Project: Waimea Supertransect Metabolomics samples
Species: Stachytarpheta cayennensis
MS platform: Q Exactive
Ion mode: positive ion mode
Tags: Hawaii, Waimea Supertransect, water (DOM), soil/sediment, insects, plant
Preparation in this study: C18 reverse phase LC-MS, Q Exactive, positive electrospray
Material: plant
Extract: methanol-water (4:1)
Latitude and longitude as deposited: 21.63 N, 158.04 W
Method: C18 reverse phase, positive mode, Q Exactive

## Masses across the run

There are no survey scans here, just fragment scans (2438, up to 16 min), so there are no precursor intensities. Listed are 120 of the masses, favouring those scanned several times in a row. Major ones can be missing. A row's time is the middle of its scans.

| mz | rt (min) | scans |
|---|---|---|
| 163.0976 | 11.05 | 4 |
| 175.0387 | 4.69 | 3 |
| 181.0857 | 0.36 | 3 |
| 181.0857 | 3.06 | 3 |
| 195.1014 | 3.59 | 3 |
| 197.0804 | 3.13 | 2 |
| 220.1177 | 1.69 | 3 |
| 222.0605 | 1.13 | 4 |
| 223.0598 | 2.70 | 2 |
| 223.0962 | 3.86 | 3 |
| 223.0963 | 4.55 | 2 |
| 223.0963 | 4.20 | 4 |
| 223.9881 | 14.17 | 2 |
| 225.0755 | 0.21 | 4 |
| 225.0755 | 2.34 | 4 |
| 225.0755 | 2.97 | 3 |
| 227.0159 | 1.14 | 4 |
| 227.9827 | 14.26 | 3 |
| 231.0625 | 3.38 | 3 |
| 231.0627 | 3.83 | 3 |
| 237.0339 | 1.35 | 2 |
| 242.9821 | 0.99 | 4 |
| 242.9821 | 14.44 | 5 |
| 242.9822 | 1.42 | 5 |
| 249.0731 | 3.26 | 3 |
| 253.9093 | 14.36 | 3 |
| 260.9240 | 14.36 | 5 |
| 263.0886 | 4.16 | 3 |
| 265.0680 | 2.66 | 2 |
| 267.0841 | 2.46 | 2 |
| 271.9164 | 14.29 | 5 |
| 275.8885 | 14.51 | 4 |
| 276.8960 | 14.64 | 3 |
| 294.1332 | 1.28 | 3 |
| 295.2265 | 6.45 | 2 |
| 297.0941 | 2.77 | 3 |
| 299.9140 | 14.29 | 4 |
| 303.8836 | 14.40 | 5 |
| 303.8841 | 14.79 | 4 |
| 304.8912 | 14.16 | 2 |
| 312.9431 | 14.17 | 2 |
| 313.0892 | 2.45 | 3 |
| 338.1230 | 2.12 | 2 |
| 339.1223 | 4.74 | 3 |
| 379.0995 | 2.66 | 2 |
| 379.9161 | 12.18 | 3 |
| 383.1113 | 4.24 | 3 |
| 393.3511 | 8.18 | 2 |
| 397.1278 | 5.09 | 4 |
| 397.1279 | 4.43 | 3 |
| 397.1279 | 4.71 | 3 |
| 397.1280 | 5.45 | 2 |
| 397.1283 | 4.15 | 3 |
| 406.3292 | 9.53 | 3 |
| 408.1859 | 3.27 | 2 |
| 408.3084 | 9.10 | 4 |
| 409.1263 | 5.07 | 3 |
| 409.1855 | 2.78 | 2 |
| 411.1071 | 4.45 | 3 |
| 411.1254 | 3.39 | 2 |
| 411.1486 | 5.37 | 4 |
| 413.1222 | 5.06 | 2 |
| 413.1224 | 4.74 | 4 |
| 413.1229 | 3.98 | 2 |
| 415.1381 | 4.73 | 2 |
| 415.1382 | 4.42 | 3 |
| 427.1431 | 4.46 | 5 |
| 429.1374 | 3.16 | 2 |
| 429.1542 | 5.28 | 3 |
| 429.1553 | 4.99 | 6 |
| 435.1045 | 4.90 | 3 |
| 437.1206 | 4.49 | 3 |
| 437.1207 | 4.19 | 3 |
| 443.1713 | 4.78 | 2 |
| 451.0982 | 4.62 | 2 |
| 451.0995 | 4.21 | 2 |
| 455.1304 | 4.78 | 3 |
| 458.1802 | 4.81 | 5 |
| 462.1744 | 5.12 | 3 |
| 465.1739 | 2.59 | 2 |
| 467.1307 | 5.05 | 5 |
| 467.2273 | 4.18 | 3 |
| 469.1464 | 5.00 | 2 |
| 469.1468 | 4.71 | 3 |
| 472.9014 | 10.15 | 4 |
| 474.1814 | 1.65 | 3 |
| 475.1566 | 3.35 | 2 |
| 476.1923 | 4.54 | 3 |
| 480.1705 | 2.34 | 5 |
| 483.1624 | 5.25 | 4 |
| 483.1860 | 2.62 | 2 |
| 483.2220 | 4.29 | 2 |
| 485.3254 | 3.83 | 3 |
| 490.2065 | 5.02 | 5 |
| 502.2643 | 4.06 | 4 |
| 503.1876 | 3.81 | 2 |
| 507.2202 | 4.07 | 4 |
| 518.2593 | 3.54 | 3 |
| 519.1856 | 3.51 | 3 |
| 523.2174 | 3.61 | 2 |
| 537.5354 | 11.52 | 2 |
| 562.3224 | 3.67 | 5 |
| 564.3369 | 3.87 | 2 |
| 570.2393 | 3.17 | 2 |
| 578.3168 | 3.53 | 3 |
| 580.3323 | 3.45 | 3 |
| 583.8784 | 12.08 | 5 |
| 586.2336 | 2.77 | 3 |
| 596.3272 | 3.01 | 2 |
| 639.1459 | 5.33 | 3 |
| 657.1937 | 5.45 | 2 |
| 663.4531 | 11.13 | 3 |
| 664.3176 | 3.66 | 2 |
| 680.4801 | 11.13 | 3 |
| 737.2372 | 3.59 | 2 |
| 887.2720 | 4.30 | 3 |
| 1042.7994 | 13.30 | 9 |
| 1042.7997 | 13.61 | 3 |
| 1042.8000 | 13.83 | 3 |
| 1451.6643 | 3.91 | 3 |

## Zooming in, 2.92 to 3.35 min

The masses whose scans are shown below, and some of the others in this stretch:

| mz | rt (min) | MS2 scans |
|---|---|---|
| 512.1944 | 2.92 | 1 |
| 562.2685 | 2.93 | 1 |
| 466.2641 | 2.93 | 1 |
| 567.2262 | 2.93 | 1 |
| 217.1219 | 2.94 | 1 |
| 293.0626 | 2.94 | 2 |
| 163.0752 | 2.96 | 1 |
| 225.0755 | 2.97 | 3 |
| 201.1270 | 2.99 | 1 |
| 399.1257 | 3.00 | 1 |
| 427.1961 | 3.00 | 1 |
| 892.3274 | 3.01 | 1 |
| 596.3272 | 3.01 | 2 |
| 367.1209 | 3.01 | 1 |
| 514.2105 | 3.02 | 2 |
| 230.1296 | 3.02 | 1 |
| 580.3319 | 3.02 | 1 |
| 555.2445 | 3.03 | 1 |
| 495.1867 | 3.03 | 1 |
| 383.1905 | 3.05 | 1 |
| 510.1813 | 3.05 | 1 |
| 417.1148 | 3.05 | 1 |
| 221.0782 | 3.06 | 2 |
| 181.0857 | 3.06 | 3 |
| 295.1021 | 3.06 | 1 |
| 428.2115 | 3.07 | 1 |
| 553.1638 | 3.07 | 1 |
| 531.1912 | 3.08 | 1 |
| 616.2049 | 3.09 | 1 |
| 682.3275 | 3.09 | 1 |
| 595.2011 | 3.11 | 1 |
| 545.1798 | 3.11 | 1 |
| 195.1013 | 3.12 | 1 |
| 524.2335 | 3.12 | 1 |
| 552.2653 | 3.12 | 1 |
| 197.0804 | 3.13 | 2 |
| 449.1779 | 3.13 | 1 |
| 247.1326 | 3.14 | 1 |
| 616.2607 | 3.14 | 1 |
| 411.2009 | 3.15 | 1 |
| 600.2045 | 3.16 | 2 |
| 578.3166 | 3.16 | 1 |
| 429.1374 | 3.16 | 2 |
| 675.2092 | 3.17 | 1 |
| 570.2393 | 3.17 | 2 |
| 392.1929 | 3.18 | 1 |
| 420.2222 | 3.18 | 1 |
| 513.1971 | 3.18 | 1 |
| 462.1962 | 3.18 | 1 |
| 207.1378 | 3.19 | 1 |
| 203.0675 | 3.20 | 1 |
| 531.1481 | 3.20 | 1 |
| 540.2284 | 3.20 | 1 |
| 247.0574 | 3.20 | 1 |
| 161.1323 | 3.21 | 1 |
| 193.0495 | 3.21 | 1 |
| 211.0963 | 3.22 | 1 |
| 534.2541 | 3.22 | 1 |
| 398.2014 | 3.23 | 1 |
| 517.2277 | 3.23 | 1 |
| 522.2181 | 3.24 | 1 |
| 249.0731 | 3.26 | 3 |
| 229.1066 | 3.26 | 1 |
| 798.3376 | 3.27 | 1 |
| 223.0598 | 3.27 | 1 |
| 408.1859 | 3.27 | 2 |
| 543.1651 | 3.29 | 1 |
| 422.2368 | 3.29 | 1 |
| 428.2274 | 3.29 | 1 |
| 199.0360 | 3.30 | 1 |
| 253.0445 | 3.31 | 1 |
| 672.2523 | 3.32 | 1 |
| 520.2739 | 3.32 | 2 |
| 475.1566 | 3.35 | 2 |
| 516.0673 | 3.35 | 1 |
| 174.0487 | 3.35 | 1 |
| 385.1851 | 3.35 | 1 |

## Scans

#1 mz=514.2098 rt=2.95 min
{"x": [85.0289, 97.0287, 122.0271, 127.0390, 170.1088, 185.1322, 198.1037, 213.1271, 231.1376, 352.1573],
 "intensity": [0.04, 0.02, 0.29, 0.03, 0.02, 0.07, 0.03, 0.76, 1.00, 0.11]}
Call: C24H36NO9S+; most likely C24H35NO9S as [M+H]+. No structure assigned. Estimated probability 0.86.
Fragment ions: 122.0271: C3H8NO2S+; 185.1322: C14H17+; 213.1271: C15H17O+; 231.1376: C15H19O2+; 352.1573: C18H26NO4S+

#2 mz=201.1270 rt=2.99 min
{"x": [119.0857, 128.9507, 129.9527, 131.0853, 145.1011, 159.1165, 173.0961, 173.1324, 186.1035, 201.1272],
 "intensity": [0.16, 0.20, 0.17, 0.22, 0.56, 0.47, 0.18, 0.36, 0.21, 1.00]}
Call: The ion is C14H17O+. Estimated probability 0.99.
Fragment ions: 119.0857: C9H11+; 131.0853: C10H11+; 145.1011: C11H13+; 159.1165: C12H15+; 173.0961: C12H13O+; 173.1324: C13H17+; 186.1035: C13H14O+•; 201.1272: C14H17O+ (precursor)

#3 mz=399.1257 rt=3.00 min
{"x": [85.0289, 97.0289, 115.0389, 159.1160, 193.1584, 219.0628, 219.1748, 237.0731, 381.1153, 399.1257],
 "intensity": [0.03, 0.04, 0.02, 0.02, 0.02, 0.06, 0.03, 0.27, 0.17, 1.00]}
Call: C16H24NaO10+; most likely C16H24O10 as [M+Na]+. No structure assigned. Estimated probability 0.98.
Fragment ions: 85.0289: C4H5O2+; 97.0289: C5H5O2+; 115.0389: C5H7O3+; 159.1160: C12H15+; 193.1584: C13H21O+; 219.0628: C10H12NaO4+; 237.0731: C10H14NaO5+; 381.1153: C16H22NaO9+; 399.1257: C16H24NaO10+ (precursor)

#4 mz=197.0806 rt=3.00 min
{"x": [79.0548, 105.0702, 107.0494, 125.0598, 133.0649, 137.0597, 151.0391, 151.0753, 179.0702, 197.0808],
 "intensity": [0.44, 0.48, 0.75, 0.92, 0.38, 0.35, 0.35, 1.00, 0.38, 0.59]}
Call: C10H13O4+; most likely C10H12O4 as [M+H]+. No structure assigned. Estimated probability 0.82.
Fragment ions: 79.0548: C6H7+; 105.0702: C8H9+; 107.0494: C7H7O+; 125.0598: C7H9O2+; 133.0649: C9H9O+; 137.0597: C8H9O2+; 151.0391: C8H7O3+; 151.0753: C9H11O2+; 179.0702: C10H11O3+; 197.0808: C10H13O4+ (precursor)

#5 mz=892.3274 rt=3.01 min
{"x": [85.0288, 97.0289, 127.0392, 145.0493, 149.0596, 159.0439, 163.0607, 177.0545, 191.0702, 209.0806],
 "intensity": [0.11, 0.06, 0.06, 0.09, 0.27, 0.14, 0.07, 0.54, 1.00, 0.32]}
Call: C35H58NO25+; most likely C35H54O25 as [M+NH4]+. No structure assigned. Estimated probability 0.73.
Fragment ions: 85.0288: C4H5O2+; 97.0289: C5H5O2+; 127.0392: C6H7O3+; 145.0493: C6H9O4+; 149.0596: C9H9O2+; 159.0439: C10H7O2+; 163.0607: C6H11O5+; 177.0545: C10H9O3+; 191.0702: C11H11O3+; 209.0806: C11H13O4+

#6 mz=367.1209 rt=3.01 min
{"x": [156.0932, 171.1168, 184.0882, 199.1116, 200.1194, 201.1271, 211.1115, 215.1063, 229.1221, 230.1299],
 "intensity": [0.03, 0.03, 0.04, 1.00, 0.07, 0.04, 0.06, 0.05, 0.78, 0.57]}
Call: Candidate ion formulas, none certain: C18H23O6S+, score 0.81; C20H20N2O3P+, score 0.12. The first would be C18H22O6S as [M+H]+. Under C18H23O6S+: assigned product ions: 229.1221 C15H17O2+, 215.1063 C14H15O2+, 211.1115 C15H15O+, 201.1271 C14H17O+, 199.1116 C14H15O+. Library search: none.

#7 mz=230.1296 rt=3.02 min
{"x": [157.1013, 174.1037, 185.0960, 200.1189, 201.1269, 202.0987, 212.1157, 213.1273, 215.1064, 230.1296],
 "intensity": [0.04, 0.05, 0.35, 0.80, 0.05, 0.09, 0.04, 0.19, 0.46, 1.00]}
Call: C13H16N3O+; most likely C13H15N3O as [M+H]+. No structure assigned. Estimated probability 0.86.
Fragment ions: 157.1013: C12H13+; 200.1189: C12H14N3+; 202.0987: C11H12N3O+; 213.1273: C13H15N3+•; 215.1064: C12H13N3O+•; 230.1296: C13H16N3O+ (precursor)

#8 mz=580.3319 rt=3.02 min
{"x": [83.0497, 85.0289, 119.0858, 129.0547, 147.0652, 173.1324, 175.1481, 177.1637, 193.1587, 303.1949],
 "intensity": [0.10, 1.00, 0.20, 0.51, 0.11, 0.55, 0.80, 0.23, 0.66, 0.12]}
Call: C27H50NO12+; most likely C27H46O12 as [M+NH4]+. No structure assigned. Estimated probability 0.99.
Fragment ions: 83.0497: C5H7O+; 85.0289: C4H5O2+; 119.0858: C9H11+; 129.0547: C6H9O3+; 147.0652: C6H11O4+; 173.1324: C13H17+; 175.1481: C13H19+; 177.1637: C13H21+; 193.1587: C13H21O+; 303.1949: C19H27O3+

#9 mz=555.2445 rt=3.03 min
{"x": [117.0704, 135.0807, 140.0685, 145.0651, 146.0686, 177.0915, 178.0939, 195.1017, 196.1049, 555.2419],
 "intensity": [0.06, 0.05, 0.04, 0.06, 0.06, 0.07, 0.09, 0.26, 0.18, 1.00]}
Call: Low-mass fragments fit 135.0807 C9H11O+, 117.0704 C9H9+. Formula: undetermined. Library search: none.

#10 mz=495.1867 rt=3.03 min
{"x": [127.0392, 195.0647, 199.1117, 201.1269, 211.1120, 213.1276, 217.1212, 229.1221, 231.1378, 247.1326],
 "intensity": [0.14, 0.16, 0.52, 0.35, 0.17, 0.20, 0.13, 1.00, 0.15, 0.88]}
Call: Candidate ion formulas, none certain: C24H31O11+, score 0.53; C25H27N4O7+, score 0.09. The first would be C24H30O11 as [M+H]+. Under C24H31O11+: assigned ions: 247.1326 C15H19O3+, 231.1378 C15H19O2+, 229.1221 C15H17O2+, 213.1276 C15H17O+, 211.1120 C15H15O+, 201.1269 C14H17O+, 199.1117 C14H15O+, 195.0647 C10H11O4+, 127.0392 C6H7O3+. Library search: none.

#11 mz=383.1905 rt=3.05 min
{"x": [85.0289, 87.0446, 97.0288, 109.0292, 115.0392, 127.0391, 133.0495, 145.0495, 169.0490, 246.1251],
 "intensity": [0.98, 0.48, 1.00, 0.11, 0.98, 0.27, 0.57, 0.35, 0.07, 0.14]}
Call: C16H31O10+; most likely C16H30O10 as [M+H]+. No structure assigned. Estimated probability 0.96.
Fragment ions: 85.0289: C4H5O2+; 87.0446: C4H7O2+; 97.0288: C5H5O2+; 109.0292: C6H5O2+; 115.0392: C5H7O3+; 127.0391: C6H7O3+; 133.0495: C5H9O4+; 145.0495: C6H9O4+; 169.0490: C8H9O4+; 246.1251: C15H18O3+•

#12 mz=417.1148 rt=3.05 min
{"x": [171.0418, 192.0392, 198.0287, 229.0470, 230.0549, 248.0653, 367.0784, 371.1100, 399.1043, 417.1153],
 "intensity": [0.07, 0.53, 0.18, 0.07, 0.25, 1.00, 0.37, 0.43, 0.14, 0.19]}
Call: C19H22NaO9+; most likely C19H22O9 as [M+Na]+. No structure assigned. Estimated probability 0.86.
Fragment ions: 171.0418: C9H8NaO2+; 192.0392: C8H9NaO4+•; 198.0287: C10H7NaO3+•; 229.0470: C11H10NaO4+; 230.0549: C11H11NaO4+•; 248.0653: C11H13NaO5+•; 371.1100: C18H20NaO7+; 399.1043: C19H20NaO8+; 417.1153: C19H22NaO9+ (precursor)

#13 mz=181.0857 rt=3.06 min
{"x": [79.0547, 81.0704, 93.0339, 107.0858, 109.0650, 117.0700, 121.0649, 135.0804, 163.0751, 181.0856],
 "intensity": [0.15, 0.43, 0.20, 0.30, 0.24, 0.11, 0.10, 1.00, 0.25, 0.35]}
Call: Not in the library, but it fragments like Terrein (CCCC1CC(=O)C(=O)C1=O) offset by +26.0157 = +C2H2. 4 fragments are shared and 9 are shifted. Formula C10H12O3, [M+H]+. The scaffold is a hypothesis.
Fragment ions: 79.0547: C6H7+; 81.0704: C6H9+; 93.0339: C6H5O+; 107.0858: C8H11+; 109.0650: C7H9O+; 117.0700: C9H9+; 121.0649: C8H9O+; 135.0804: C9H11O+; 163.0751: C10H11O2+; 181.0856: C10H13O3+ (precursor)

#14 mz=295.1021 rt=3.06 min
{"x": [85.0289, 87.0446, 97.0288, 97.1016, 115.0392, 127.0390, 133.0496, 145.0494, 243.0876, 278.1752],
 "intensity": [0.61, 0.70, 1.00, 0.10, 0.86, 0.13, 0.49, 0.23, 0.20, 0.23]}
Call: The ion is C11H19O9+. Estimated probability 1.00.
Fragment ions: 85.0289: C4H5O2+; 87.0446: C4H7O2+; 97.0288: C5H5O2+; 97.1016: C7H13+; 115.0392: C5H7O3+; 127.0390: C6H7O3+; 133.0496: C5H9O4+; 145.0494: C6H9O4+

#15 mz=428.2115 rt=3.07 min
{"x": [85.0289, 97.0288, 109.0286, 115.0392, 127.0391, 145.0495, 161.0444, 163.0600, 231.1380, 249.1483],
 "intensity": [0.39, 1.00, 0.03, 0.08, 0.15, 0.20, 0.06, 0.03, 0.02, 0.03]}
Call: Tentative composition C17H34NO11+. Estimated probability 0.59.
Fragment ions: 85.0289: C4H5O2+; 97.0288: C5H5O2+; 115.0392: C5H7O3+; 127.0391: C6H7O3+; 145.0495: C6H9O4+; 161.0444: C6H9O5+

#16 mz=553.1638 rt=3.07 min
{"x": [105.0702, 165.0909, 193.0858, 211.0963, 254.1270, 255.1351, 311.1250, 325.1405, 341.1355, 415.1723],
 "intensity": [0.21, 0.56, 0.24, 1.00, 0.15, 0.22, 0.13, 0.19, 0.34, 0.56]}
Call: Low-mass fragments fit 105.0702 C8H9+. Candidate ion formulas, none certain: C19H34KN2O14+, score 0.42. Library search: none.

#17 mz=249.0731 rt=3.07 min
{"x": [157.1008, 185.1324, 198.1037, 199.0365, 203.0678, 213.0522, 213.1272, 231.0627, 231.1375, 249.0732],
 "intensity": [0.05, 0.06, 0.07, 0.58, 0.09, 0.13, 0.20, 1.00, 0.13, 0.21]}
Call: Tentatively Genipin, COC(=O)C1=COC(O)C2C(CO)=CCC12 (C11H14O5, [M+Na]+). Estimated probability 0.56. Class: Prenol lipids.
Ranked candidates for C11H14O5 [M+Na]+: Genipin, COC(=O)C1=COC(O)C2C(CO)=CCC12, p=0.56; COC(=O)C1=C2CCC(C)=C2C(O)OC1O, p=0.07; not listed, p=0.37
Fragment ions: 203.0678: C10H12NaO3+; 231.0627: C11H12NaO4+; 249.0732: C11H14NaO5+ (precursor)

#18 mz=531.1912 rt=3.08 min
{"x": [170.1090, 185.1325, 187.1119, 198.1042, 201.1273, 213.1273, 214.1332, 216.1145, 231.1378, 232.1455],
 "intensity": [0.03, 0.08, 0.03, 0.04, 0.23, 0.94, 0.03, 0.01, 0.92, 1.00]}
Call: Candidate ion formulas, none certain: C20H35O16+, score 0.76; C33H27N2O5+, score 0.23. The first would be C20H34O16 as [M+H]+. Under C20H35O16+: assigned product ions: 231.1378 C15H19O2+, 213.1273 C15H17O+, 201.1273 C14H17O+, 185.1325 C14H17+. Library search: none.

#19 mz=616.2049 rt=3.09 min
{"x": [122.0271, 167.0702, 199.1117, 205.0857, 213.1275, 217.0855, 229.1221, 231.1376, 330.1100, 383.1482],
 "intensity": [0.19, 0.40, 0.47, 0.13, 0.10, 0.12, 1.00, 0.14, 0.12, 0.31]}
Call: Tentative composition C27H38NO13S+. A better scan would help confirm this. Estimated probability 0.73.
Fragment ions: 122.0271: C3H8NO2S+; 167.0702: C9H11O3+; 199.1117: C14H15O+; 205.0857: C12H13O3+; 213.1275: C15H17O+; 217.0855: C13H13O3+; 229.1221: C15H17O2+; 231.1376: C15H19O2+; 330.1100: C18H18O6+•; 383.1482: C22H23O6+

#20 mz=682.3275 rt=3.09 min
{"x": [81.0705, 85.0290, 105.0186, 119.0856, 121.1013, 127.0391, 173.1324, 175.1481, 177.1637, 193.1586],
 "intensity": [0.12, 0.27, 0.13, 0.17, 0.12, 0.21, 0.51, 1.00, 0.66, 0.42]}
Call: Tentative composition C30H52NO16+. Estimated probability 0.70.
Fragment ions: 81.0705: C6H9+; 85.0290: C4H5O2+; 105.0186: C3H5O4+; 119.0856: C9H11+; 121.1013: C9H13+; 127.0391: C6H7O3+; 173.1324: C13H17+; 175.1481: C13H19+; 177.1637: C13H21+; 193.1586: C13H21O+

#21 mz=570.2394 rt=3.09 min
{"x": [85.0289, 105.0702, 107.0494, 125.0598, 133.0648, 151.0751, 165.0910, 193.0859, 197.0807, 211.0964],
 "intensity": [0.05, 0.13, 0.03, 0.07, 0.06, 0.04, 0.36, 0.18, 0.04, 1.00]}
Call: C23H40NO15+; most likely C23H36O15 as [M+NH4]+. No structure assigned. Estimated probability 0.99.
Fragment ions: 85.0289: C4H5O2+; 105.0702: C8H9+; 125.0598: C7H9O2+; 133.0648: C9H9O+; 151.0751: C9H11O2+; 165.0910: C10H13O2+; 193.0859: C11H13O3+; 197.0807: C10H13O4+; 211.0964: C11H15O4+

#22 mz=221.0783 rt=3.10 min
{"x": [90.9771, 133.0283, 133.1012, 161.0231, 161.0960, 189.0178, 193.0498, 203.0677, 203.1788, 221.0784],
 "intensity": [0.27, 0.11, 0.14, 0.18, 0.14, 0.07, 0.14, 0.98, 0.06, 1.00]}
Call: C10H14NaO4+; most likely C10H14O4 as [M+Na]+. No structure assigned. Estimated probability 0.97.
Fragment ions: 133.0283: C8H5O2+; 203.0677: C10H12NaO3+; 221.0784: C10H14NaO4+ (precursor)

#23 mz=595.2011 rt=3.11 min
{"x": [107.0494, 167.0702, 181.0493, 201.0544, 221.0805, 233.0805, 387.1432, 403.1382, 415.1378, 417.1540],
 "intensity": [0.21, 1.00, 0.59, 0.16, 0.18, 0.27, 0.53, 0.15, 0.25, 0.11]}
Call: The ion is C28H35O14+. Estimated probability 1.00. Class: Lignan glycosides.
Fragment ions: 107.0494: C7H7O+; 167.0702: C9H11O3+; 181.0493: C9H9O4+; 201.0544: C12H9O3+; 221.0805: C12H13O4+; 233.0805: C13H13O4+; 387.1432: C21H23O7+; 403.1382: C21H23O8+; 415.1378: C22H23O8+; 417.1540: C22H25O8+

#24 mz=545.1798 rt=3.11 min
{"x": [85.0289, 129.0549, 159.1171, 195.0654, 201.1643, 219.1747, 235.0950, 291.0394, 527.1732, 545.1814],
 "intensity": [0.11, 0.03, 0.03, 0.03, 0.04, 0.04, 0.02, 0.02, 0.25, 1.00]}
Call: Level 4: C22H22F2N10O5 | [M+H]+.
Fragment ions: 85.0289: C4H5O2+; 129.0549: C6H9O3+; 159.1171: C12H15+; 527.1732: C22H21F2N10O4+; 545.1814: C22H23F2N10O5+ (precursor)

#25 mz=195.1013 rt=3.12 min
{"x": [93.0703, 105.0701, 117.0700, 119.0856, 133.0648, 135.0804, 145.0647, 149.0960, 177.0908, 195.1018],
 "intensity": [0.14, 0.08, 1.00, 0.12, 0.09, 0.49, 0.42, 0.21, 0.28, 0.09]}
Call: The ion is C11H15O3+. Estimated probability 1.00.
Fragment ions: 93.0703: C7H9+; 105.0701: C8H9+; 117.0700: C9H9+; 119.0856: C9H11+; 133.0648: C9H9O+; 135.0804: C9H11O+; 145.0647: C10H9O+; 149.0960: C10H13O+; 177.0908: C11H13O2+; 195.1018: C11H15O3+ (precursor)

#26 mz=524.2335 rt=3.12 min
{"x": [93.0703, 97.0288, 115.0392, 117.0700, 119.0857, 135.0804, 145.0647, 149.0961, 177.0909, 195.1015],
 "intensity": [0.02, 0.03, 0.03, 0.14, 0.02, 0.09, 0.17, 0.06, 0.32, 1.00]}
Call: C22H38NO13+; most likely C22H34O13 as [M+NH4]+. No structure assigned. Estimated probability 0.99.
Fragment ions: 117.0700: C9H9+; 135.0804: C9H11O+; 145.0647: C10H9O+; 149.0961: C10H13O+; 177.0909: C11H13O2+; 195.1015: C11H15O3+

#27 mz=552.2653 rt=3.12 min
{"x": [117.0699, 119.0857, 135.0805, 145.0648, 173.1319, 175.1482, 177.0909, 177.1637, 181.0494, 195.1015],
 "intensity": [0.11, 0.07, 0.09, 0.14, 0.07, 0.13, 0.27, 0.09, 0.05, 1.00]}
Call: C24H42NO13+; most likely C24H38O13 as [M+NH4]+. No structure assigned. Estimated probability 0.89.
Fragment ions: 117.0699: C9H9+; 119.0857: C9H11+; 135.0805: C9H11O+; 145.0648: C10H9O+; 173.1319: C13H17+; 175.1482: C13H19+; 177.0909: C11H13O2+; 177.1637: C13H21+; 181.0494: C9H9O4+; 195.1015: C11H15O3+

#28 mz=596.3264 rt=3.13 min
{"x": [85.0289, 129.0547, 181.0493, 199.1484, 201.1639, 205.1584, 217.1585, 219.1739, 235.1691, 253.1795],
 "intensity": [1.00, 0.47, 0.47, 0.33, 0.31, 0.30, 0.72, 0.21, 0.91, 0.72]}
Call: C27H50NO13+; most likely C27H46O13 as [M+NH4]+. No structure assigned. Estimated probability 0.99.
Fragment ions: 85.0289: C4H5O2+; 129.0547: C6H9O3+; 181.0493: C9H9O4+; 199.1484: C15H19+; 201.1639: C15H21+; 205.1584: C14H21O+; 217.1585: C15H21O+; 219.1739: C15H23O+; 235.1691: C15H23O2+; 253.1795: C15H25O3+

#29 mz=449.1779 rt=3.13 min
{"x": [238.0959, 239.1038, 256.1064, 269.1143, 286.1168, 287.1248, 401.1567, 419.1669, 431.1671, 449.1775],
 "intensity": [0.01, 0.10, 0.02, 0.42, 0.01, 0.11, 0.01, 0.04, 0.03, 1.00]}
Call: C21H30NaO9+; most likely C21H30O9 as [M+Na]+. No structure assigned. Estimated probability 0.98.
Fragment ions: 239.1038: C14H16NaO2+; 269.1143: C15H18NaO3+; 287.1248: C15H20NaO4+; 419.1669: C20H28NaO8+; 431.1671: C21H28NaO8+; 449.1775: C21H30NaO9+ (precursor)

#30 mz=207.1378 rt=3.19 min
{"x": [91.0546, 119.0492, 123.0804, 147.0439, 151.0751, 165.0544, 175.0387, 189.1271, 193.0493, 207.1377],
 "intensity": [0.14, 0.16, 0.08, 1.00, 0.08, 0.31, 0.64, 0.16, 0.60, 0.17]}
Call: The ion is C13H19O2+. Some main peaks are unassigned, so the spectrum may be mixed.

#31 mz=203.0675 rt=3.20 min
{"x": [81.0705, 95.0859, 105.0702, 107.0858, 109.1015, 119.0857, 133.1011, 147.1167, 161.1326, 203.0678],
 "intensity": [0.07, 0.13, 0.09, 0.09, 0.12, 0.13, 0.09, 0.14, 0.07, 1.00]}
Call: The ion is C10H12NaO3+.

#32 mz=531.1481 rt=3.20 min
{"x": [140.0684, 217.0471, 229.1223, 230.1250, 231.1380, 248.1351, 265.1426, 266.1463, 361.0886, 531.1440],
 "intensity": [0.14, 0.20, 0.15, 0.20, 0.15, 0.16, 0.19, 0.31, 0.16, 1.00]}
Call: Formula: undetermined. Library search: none.

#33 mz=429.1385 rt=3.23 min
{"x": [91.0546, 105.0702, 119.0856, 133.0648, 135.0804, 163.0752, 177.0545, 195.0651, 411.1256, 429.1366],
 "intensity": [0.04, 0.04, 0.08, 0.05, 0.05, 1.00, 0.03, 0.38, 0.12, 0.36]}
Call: Tentative composition C19H25O11+. Another ion of the same compound would help confirm this. Estimated probability 0.52.
Fragment ions: 91.0546: C7H7+; 119.0856: C9H11+; 133.0648: C9H9O+; 135.0804: C9H11O+; 163.0752: C10H11O2+; 195.0651: C10H11O4+; 429.1366: C19H25O11+ (precursor)

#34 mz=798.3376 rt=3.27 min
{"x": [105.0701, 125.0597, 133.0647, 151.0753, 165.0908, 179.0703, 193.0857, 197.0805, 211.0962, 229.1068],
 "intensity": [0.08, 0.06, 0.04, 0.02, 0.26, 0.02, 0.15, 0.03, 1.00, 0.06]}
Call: Tentative composition C32H57NNaO20+. Another ion of the same compound would help confirm this. Estimated probability 0.56.
Fragment ions: 105.0701: C8H9+; 125.0597: C7H9O2+; 165.0908: C10H13O2+; 193.0857: C11H13O3+; 211.0962: C11H15O4+; 229.1068: C11H17O5+

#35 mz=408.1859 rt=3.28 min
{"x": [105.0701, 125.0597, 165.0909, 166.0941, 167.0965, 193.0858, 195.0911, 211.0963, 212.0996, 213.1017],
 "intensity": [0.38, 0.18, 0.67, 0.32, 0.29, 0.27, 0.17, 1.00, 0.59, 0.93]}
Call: C17H30NO10+; most likely C17H26O10 as [M+NH4]+. No structure assigned. Estimated probability 0.84.
Ranked candidates for C17H26O10 [M+NH4]+: COC(=O)C1COC(OC2OC(CO)C(O)C(O)C2O)C2C(CO)=CCC12, p=0.22; Mussaenoside, COC(=O)C1=COC(OC2OC(CO)C(O)C(O)C2O)C2C1CCC2(C)O, p=0.16; COC1C(C)C2COC(OC3OC(CO)C(O)C(O)C3O)C3C(=O)OC1C23, p=0.08; COC(=O)C1COC(=O)C2C(C)CC(OC3OC(CO)C(O)C(O)C3O)C12, p=0.06; not listed, p=0.48
Fragment ions: 105.0701: C8H9+; 125.0597: C7H9O2+; 165.0909: C10H13O2+; 193.0858: C11H13O3+; 211.0963: C11H15O4+

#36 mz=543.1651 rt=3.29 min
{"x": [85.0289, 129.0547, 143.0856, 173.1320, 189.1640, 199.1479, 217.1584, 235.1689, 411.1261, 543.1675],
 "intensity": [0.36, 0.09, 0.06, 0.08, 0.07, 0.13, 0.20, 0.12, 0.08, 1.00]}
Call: Low-mass fragments fit 143.0856 C11H11+, 129.0547 C6H9O3+, 85.0289 C4H5O2+. Formula: undetermined. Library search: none.

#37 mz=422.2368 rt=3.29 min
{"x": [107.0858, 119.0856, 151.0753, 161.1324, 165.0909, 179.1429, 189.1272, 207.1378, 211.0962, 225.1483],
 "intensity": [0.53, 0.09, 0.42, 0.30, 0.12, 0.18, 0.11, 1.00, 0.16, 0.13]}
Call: Tentative composition C19H36NO9+. Another ion of the same compound would help confirm this. Estimated probability 0.52.
Fragment ions: 107.0858: C8H11+; 119.0856: C9H11+; 151.0753: C9H11O2+; 161.1324: C12H17+; 165.0909: C10H13O2+; 179.1429: C12H19O+; 189.1272: C13H17O+; 207.1378: C13H19O2+; 211.0962: C11H15O4+; 225.1483: C13H21O3+

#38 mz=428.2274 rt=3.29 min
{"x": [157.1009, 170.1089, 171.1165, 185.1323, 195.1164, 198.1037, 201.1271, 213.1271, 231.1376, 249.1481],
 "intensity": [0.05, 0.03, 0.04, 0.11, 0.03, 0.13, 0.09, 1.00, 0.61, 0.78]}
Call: Tentatively Pteroside D, Cc1cc2c(c(C)c1CCOC1OC(CO)C(O)C(O)C1O)C(=O)C(C)(C)C2O or a related isomer (C21H30O8, [M+NH4]+). Estimated probability 0.50.
Ranked candidates for C21H30O8 [M+NH4]+: Pteroside D, Cc1cc2c(c(C)c1CCOC1OC(CO)C(O)C(O)C1O)C(=O)C(C)(C)C2O, p=0.31; Pteroside A, Cc1cc2c(c(C)c1CCOC1OC(CO)C(O)C(O)C1O)C(=O)C(C)(CO)C2, p=0.24; Cc1cc2c(c(CO)c1CCOC1OC(CO)C(O)C(O)C1O)C(=O)C(C)C2C, p=0.04; not listed, p=0.41
Fragment ions: 157.1009: C12H13+; 185.1323: C14H17+; 198.1037: C14H14O+•; 201.1271: C14H17O+; 213.1271: C15H17O+; 231.1376: C15H19O2+; 249.1481: C15H21O3+

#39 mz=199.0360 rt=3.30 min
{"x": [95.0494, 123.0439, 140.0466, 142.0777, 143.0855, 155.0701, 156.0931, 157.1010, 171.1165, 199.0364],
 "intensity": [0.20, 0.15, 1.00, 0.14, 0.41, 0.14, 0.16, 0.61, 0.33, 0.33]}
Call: Tentative composition C10H8NaO3+. Possibly formed in the source.

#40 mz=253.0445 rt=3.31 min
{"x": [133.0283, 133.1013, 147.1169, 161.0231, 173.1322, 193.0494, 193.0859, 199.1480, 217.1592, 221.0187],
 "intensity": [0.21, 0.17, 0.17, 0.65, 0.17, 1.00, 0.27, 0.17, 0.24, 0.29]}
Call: Losses from the precursor: CH4O to 221.0187. Formula: undetermined. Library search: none.

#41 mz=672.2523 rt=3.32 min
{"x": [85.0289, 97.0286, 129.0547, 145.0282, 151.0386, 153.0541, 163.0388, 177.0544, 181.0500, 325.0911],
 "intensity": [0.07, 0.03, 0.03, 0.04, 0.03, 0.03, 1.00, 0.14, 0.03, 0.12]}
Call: Low-mass fragments fit 85.0289 C4H5O2+. Candidate ion formulas, none certain: C27H46NO16S+, score 0.10. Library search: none.

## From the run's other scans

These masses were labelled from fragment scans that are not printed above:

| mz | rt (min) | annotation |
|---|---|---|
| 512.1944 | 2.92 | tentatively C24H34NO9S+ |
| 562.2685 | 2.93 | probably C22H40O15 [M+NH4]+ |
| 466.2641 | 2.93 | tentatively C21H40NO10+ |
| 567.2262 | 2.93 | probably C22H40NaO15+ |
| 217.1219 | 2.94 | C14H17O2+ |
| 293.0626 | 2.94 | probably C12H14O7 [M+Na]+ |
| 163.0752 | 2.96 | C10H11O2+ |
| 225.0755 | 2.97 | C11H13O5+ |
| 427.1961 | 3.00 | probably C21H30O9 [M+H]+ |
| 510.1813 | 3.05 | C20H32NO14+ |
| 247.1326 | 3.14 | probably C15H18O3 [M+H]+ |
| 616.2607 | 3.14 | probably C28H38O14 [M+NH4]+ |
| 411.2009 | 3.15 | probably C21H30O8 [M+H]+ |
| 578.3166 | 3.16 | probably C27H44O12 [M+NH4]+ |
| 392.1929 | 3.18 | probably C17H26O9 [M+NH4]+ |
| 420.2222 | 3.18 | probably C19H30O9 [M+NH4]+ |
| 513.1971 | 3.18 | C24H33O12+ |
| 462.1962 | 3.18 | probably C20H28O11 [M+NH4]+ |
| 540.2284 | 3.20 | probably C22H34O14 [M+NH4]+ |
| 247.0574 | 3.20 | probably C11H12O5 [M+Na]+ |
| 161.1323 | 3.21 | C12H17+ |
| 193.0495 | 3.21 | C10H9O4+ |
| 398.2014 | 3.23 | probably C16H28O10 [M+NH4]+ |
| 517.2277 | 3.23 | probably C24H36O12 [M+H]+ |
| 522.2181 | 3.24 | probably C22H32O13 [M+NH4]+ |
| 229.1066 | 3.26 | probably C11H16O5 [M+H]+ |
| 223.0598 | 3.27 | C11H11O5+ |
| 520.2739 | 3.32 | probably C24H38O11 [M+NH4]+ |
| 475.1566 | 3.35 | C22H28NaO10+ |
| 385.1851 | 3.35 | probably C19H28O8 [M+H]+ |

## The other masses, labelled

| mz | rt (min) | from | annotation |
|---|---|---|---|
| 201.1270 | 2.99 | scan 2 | C14H17O+ |
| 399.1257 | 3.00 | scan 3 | probably C16H24O10 [M+Na]+ |
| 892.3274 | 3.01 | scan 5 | probably C35H54O25 [M+NH4]+ |
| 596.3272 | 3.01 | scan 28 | probably C27H46O13 [M+NH4]+ |
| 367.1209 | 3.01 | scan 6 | unknown |
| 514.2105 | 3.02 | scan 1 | probably C24H35NO9S [M+H]+ |
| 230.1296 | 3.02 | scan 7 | probably C13H15N3O [M+H]+ |
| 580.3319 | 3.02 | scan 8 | probably C27H46O12 [M+NH4]+ |
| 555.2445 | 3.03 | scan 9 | unknown |
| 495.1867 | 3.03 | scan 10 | unknown |
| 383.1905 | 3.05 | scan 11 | probably C16H30O10 [M+H]+ |
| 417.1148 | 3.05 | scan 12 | probably C19H22O9 [M+Na]+ |
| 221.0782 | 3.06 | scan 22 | probably C10H14O4 [M+Na]+ |
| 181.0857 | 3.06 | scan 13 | probably C10H12O3 [M+H]+ |
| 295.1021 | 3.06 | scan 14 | C11H19O9+ |
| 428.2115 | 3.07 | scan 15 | tentatively C17H34NO11+ |
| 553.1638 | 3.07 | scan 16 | unknown |
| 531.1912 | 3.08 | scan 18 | unknown |
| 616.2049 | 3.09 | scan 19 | tentatively C27H38NO13S+ |
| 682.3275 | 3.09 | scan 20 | tentatively C30H52NO16+ |
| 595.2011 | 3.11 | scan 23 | C28H35O14+ |
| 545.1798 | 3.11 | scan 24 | probably C22H22F2N10O5 [M+H]+ |
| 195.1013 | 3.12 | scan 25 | C11H15O3+ |
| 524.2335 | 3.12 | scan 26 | probably C22H34O13 [M+NH4]+ |
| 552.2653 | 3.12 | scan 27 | probably C24H38O13 [M+NH4]+ |
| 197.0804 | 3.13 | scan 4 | probably C10H12O4 [M+H]+ |
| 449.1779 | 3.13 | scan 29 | probably C21H30O9 [M+Na]+ |
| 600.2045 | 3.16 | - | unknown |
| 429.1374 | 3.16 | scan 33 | tentatively C19H25O11+ |
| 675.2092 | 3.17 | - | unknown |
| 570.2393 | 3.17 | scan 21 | probably C23H36O15 [M+NH4]+ |
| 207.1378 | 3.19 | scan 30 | probably C13H19O2+ (the spectrum may be mixed) |
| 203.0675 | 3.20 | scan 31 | probably C10H12NaO3+ |
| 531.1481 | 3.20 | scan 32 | unknown |
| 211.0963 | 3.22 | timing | probably [M+H-H2O]+ of the molecule that gives 229.1066 (C11H16O5) |
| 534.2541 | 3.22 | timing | probably [M+NH4]+ of the molecule that gives 517.2277 (C24H36O12) |
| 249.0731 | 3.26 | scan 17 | tentatively Genipin, C11H14O5 [M+Na]+ |
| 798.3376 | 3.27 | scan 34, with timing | tentatively C32H57NNaO20+, though it may just be [2M+NH4]+ of the molecule that gives 408.1859 (C17H26O10) |
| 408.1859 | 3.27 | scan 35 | probably C17H26O10 [M+NH4]+ |
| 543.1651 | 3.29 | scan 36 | unknown |
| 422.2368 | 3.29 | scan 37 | tentatively C19H36NO9+ |
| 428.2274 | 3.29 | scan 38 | tentatively Pteroside D or an isomer, C21H30O8 [M+NH4]+ |
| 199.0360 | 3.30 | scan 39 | tentatively C10H8NaO3+ |
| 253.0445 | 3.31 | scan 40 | unknown |
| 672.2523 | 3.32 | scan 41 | unknown |
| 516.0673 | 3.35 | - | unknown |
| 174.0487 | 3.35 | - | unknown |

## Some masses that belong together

- At 3.23 min, 2 masses probably come from one molecule, C24H36O12: 517.2277 [M+H]+ and 534.2541 [M+NH4]+.
- At 3.26 min, 2 masses probably come from one molecule, C11H16O5: 229.1066 [M+H]+ and 211.0963 [M+H-H2O]+.